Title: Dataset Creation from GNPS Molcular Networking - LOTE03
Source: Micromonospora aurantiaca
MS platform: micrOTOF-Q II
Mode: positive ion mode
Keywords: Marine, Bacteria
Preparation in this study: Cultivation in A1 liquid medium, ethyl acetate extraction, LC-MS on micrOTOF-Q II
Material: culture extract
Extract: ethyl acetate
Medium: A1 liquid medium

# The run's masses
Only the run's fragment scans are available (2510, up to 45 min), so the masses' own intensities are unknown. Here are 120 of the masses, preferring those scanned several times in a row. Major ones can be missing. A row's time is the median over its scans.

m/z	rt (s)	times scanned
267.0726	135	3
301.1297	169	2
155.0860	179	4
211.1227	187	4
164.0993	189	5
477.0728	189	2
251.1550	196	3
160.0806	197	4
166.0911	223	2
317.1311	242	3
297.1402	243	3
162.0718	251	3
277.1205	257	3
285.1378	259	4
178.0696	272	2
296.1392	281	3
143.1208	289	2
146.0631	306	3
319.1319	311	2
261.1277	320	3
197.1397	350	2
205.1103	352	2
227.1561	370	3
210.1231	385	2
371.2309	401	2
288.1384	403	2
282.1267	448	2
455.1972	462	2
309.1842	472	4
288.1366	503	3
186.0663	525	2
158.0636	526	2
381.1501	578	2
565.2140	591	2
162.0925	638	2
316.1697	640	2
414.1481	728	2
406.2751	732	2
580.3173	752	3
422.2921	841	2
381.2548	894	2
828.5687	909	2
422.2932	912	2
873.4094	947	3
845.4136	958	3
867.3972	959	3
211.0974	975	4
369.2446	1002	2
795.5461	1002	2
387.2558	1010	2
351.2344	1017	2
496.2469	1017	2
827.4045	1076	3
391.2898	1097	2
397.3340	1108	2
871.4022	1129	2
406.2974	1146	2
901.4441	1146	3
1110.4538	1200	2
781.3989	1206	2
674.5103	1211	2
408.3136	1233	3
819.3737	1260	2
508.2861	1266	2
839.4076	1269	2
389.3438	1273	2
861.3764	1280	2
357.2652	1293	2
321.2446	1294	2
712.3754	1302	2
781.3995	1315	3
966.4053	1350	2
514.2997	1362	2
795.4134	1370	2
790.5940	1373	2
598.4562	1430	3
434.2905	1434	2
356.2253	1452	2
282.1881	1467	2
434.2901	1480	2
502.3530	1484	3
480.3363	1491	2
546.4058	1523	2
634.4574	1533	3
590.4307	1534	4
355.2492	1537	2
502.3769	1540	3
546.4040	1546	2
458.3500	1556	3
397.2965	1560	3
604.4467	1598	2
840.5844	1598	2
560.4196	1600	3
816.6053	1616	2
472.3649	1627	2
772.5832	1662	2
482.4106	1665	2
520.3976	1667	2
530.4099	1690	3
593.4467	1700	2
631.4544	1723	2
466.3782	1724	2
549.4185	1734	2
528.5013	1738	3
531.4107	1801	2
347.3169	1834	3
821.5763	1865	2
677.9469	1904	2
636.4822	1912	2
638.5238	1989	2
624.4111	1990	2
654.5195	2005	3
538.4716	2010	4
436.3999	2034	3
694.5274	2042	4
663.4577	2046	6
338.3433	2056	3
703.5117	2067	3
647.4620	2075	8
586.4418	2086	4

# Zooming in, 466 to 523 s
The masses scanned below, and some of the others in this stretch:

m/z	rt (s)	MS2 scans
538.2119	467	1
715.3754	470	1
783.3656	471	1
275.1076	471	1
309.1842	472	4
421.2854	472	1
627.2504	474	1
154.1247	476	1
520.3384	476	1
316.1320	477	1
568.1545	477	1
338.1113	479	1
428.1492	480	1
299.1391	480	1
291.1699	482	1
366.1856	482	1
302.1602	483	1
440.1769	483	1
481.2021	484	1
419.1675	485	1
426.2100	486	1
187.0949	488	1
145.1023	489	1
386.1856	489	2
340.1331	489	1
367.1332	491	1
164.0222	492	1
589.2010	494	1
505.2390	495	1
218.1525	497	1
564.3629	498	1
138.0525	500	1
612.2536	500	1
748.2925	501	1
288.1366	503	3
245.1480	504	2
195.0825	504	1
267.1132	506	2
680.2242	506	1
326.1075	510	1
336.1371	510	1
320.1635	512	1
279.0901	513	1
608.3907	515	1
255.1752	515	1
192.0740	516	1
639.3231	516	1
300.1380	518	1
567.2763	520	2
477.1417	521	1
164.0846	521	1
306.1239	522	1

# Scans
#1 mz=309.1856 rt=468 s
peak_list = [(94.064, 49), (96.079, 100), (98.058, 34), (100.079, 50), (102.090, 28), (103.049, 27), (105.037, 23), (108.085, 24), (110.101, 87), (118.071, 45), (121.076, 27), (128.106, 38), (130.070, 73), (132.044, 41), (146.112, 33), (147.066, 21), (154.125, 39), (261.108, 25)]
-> Fragments with one fitting formula: 103.049 C3H7N2O2+. No formula scored well. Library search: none.

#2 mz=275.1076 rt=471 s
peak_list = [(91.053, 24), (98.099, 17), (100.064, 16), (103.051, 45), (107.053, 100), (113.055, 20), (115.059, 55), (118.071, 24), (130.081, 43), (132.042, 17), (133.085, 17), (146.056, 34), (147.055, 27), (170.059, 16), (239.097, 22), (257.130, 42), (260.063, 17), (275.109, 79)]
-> Precursor loses C6H10O5 to 113.055. No formula scored well. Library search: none.

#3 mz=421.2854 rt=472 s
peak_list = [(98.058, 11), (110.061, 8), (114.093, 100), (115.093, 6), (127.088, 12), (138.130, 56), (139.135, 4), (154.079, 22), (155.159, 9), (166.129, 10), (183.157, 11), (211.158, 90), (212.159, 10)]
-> Tentative composition C22H37N4O4+. Estimated probability 0.65.
Peak formulas, by exact mass: m/z 110.061 C6H8NO+; m/z 114.093 C6H12NO+; m/z 127.088 C6H11N2O+

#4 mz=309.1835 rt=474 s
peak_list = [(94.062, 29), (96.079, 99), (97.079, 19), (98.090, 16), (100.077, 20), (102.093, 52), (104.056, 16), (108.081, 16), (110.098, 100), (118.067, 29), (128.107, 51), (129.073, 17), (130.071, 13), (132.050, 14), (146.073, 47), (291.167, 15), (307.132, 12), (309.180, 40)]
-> Fragments with one fitting formula: 110.098 C7H12N+, 108.081 C7H10N+. Ranked ion formulas (unconfirmed): C16H25N2O4+ 0.09. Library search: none.

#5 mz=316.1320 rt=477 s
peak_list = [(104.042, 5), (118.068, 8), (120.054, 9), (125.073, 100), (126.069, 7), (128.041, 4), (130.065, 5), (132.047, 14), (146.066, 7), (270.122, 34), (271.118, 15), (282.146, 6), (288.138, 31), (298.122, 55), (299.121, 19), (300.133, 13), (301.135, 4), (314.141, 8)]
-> Ion C16H18N3O4+, likely [M+H]+ of C16H17N3O4; structure open. Estimated probability 0.82.
Structure candidates for C16H17N3O4 [M+H]+, most likely first: Asperochramide D, O=C1NC(CC2(O)C(=O)Nc3ccccc32)C(=O)N2CCCC12 (0.18); Maremycin D2, C=C1NC(=O)C(C(C)C2(O)C(=O)N(C)c3ccccc32)NC1=O (0.16); none of these (0.66)
Peak formulas, by exact mass: m/z 125.073 C6H9N2O+; m/z 130.065 C9H8N+; m/z 270.122 C15H16N3O2+ loss of CH2O2; m/z 298.122 C16H16N3O3+ loss of H2O

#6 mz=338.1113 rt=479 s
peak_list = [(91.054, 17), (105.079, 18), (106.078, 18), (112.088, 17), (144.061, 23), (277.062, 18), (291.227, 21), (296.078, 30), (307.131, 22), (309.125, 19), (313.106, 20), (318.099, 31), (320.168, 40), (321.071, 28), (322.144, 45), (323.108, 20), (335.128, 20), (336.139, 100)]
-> Elutes with scan 5, and together they fit one molecule, C16H17N3O4, as [M+H]+ there and [M+Na]+ here. The ion is then C16H17N3NaO4+.

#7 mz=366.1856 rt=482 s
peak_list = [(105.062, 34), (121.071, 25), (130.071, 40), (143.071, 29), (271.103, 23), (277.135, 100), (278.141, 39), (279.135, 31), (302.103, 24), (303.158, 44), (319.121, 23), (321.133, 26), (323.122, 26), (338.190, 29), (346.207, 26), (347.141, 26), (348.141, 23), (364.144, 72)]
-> Precursor loses CO to 338.190. No formula scored well. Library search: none.

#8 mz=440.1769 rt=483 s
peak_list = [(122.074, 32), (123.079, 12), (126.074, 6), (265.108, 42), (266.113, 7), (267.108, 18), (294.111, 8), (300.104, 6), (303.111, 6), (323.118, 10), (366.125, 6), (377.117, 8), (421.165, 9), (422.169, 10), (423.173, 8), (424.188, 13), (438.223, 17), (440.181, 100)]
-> Ranked ion formulas (unconfirmed): C24H24F2N3O3+ 0.26; C21H25F3N3O4+ 0.18. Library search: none.

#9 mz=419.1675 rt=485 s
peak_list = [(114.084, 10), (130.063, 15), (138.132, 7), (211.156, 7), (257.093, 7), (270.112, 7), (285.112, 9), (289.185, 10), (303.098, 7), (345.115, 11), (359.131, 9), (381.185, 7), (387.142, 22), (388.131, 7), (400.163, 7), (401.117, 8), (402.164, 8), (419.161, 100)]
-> Precursor loses CH4O to 387.142. No formula scored well. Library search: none.

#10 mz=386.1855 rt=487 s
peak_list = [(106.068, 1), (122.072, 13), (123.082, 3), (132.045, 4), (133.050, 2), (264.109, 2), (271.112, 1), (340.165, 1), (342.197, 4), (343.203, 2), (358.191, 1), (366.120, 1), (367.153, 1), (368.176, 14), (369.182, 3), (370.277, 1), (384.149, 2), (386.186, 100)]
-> Tentative composition C19H24N5O4+. This scan alone may not settle the call. Estimated probability 0.79.
Peak formulas, by exact mass: m/z 122.072 C6H8N3+; m/z 123.082 C8H11O+; m/z 132.045 C8H6NO+; m/z 264.109 C11H14N5O3+; m/z 342.197 C18H24N5O2+ loss of CO2; m/z 358.191 C18H24N5O3+ loss of CO; m/z 368.176 C19H22N5O3+ loss of H2O; m/z 386.186 C19H24N5O4+ precursor

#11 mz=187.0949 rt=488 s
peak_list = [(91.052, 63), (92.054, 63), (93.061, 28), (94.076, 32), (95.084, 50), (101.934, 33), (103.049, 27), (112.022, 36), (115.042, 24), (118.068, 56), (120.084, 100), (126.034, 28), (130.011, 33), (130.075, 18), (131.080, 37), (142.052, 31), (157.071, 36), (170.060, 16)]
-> Fragments with one fitting formula: 131.080 C5H11N2O2+. No formula scored well. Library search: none.

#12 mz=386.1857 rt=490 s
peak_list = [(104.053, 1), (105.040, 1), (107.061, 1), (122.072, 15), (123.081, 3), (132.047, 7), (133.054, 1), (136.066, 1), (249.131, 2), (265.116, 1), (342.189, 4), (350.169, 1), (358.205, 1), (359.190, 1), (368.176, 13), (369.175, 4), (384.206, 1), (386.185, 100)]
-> Ion C19H24N5O4+, likely [M+H]+ of C19H23N5O4; structure open. Estimated probability 0.71.
Peak formulas, by exact mass: m/z 107.061 C6H7N2+; m/z 122.072 C6H8N3+; m/z 123.081 C8H11O+; m/z 265.116 C13H17N2O4+; m/z 342.189 C18H24N5O2+ loss of CO2; m/z 368.176 C19H22N5O3+ loss of H2O; m/z 386.185 C19H24N5O4+ precursor

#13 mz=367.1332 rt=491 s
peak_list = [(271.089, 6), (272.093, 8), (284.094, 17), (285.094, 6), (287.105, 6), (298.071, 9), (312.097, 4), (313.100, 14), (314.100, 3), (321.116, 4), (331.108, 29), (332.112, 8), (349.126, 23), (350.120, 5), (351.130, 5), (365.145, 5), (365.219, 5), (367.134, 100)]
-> Precursor loses 2 H2O to 331.108, 3 H2O to 313.100. Ranked ion formulas (unconfirmed): C17H23N2O5S+ 0.36. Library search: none.

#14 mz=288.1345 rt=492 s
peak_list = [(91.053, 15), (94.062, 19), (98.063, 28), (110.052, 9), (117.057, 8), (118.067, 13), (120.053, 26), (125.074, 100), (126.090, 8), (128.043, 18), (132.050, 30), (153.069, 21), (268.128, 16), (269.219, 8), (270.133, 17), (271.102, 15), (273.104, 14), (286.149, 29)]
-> Tentative composition C15H18N3O3+. This scan alone may not settle the call. Some main peaks are unassigned, so the spectrum may be mixed.

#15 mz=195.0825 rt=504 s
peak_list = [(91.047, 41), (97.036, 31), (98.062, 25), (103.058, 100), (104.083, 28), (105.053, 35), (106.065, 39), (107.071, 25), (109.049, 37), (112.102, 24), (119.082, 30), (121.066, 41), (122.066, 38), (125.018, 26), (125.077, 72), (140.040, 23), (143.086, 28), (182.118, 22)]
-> No formula scored well. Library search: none.

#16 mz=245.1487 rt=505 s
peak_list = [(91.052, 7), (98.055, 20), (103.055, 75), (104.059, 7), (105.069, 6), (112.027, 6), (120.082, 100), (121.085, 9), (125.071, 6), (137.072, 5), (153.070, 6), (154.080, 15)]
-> Tentative composition C11H21N2O4+. This spectrum alone may not be enough to confirm it. Estimated probability 0.64.
Peak formulas, by exact mass: m/z 91.052 C2H7N2O2+; m/z 103.055 C8H7+; m/z 105.069 C8H9+; m/z 120.082 C8H10N+; m/z 125.071 C6H9N2O+

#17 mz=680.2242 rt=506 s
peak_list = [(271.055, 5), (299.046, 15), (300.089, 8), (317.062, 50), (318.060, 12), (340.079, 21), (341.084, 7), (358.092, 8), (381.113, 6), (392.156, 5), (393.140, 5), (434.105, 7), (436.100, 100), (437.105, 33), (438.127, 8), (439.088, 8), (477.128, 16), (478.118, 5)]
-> Ranked ion formulas (unconfirmed): C31H38NO16+ 0.22. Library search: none.

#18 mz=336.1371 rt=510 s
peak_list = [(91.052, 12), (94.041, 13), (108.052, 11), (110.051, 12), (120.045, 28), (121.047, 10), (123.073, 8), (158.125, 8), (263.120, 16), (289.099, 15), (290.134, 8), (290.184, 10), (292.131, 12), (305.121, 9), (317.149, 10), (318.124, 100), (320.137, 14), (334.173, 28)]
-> Precursor loses H2O to 318.124. Ranked ion formulas (unconfirmed): C19H18N3O3+ 0.61; C16H19FN3O4+ 0.39. If right, neutral C19H17N3O3, [M+H]+. Under C19H18N3O3+: assigned product ions: 318.124 C19H16N3O2+, 289.099 C18H13N2O2+, 263.120 C17H15N2O+, 120.045 C7H6NO+, 94.041 C4H4N3+, 91.052 C2H7N2O2+. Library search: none.

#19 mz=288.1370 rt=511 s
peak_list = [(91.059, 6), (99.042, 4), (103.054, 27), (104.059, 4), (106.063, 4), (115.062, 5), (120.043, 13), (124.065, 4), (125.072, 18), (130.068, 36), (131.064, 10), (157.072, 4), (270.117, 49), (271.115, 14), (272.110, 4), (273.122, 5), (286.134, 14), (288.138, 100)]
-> Tentative composition C15H18N3O3+. This scan alone may not settle the call.

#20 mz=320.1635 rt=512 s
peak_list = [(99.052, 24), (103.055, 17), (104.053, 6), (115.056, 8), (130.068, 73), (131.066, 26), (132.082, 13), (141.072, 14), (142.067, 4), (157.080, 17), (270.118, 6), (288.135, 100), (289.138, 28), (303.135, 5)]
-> Precursor loses CH4O to 288.135. Ranked ion formulas (unconfirmed): C13H26N3O4S+ 0.35. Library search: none.

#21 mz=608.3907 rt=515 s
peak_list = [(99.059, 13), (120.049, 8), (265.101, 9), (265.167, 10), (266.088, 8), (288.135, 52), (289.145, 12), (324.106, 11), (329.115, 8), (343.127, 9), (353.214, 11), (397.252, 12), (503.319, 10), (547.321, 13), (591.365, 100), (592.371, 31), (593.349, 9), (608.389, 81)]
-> Precursor loses NH3 to 591.365. Ranked ion formulas (unconfirmed): C32H54N3O8+ 0.31. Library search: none.

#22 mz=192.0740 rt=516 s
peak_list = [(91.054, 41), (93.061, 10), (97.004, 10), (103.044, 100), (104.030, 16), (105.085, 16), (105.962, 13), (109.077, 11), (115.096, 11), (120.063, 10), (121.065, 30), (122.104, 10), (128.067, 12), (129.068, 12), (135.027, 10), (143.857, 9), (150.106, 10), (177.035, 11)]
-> Fragments with one fitting formula: 115.096 C4H11N4+, 109.077 C6H9N2+. No formula scored well. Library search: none.

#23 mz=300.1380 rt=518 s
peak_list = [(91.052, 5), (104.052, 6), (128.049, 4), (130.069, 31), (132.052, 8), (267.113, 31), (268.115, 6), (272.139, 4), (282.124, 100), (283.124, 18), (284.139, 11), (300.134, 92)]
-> Ion C16H18N3O3+, likely [M+H]+ of C16H17N3O3; structure open. Estimated probability 0.83.
Structure candidates for C16H17N3O3 [M+H]+, most likely first: O=C1C2CC3(O)c4ccccc4NC3N2C(=O)C2CCCN12 (0.22); O=C1NC(CC23OC2Nc2ccccc23)C(=O)N2CCCC12 (in silico) (0.06); CC12CCC(=O)N1C(Cc1c[nH]c3ccccc13)C(=O)N2O (0.04); none of these (0.68)
Peak formulas, by exact mass: m/z 91.052 C2H7N2O2+; m/z 128.049 C9H6N+; m/z 272.139 C15H18N3O2+ loss of CO; m/z 282.124 C16H16N3O2+ loss of H2O; m/z 300.134 C16H18N3O3+ precursor

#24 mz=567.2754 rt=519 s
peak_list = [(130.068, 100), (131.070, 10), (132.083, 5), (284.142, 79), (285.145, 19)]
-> The ion is C32H35N6O4+.

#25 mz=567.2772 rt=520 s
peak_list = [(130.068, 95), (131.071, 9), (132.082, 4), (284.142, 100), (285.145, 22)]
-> The ion is C32H35N6O4+.

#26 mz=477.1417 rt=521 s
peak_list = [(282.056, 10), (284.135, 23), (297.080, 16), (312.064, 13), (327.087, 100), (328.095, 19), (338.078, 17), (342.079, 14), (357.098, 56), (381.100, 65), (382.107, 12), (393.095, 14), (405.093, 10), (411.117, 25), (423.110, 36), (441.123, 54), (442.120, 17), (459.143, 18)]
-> Ion C23H25O11+, likely [M+H]+ of C23H24O11; structure open. Estimated probability 0.93. Likely class: Flavonoids. This scan alone may not settle the call.
Peak formulas, by exact mass: m/z 297.080 C10H17O10+; m/z 327.087 C18H15O6+; m/z 357.098 C19H17O7+; m/z 381.100 C21H17O7+; m/z 393.095 C22H17O7+; m/z 405.093 C23H17O7+; m/z 423.110 C23H19O8+ loss of 3 H2O; m/z 441.123 C23H21O9+ loss of 2 H2O

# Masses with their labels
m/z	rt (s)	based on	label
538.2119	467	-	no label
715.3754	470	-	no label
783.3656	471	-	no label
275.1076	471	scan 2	no label
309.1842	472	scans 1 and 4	no label
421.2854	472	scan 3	tentatively C22H37N4O4+
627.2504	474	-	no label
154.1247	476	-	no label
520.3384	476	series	likely a PEG-type polymer or detergent, in a series 44.026 Da apart in neutral mass
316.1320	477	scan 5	probably C16H17N3O4 [M+H]+
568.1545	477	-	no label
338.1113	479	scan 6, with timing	probably [M+Na]+ of the molecule that gives 316.1320 (C16H17N3O4)
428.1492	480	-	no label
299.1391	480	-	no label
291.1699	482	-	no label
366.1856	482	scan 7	no label
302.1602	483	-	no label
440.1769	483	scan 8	no label
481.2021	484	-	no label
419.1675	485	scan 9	no label
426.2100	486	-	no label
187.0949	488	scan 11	no label
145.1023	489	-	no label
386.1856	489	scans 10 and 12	probably C19H23N5O4 [M+H]+
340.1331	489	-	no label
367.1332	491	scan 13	no label
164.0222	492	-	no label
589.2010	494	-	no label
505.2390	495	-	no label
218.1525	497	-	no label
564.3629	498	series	likely a PEG-type polymer or detergent, in a series 44.026 Da apart in neutral mass
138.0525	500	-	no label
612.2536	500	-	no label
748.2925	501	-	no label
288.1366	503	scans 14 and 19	tentatively C15H18N3O3+ (the spectrum may be mixed)
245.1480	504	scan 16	tentatively C11H21N2O4+
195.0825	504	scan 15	no label
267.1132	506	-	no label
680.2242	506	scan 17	no label
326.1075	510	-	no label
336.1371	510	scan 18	no label
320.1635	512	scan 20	no label
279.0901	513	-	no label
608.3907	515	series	likely a PEG-type polymer or detergent, in a series 44.026 Da apart in neutral mass
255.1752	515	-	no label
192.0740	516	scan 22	no label
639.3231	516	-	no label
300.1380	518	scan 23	probably C16H17N3O3 [M+H]+
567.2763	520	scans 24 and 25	probably C32H35N6O4+
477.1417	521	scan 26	probably C23H24O11 [M+H]+
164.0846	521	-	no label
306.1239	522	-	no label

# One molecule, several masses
- At 477 s, 2 masses probably come from one molecule, C16H17N3O4: 316.1320 [M+H]+ and 338.1113 [M+Na]+.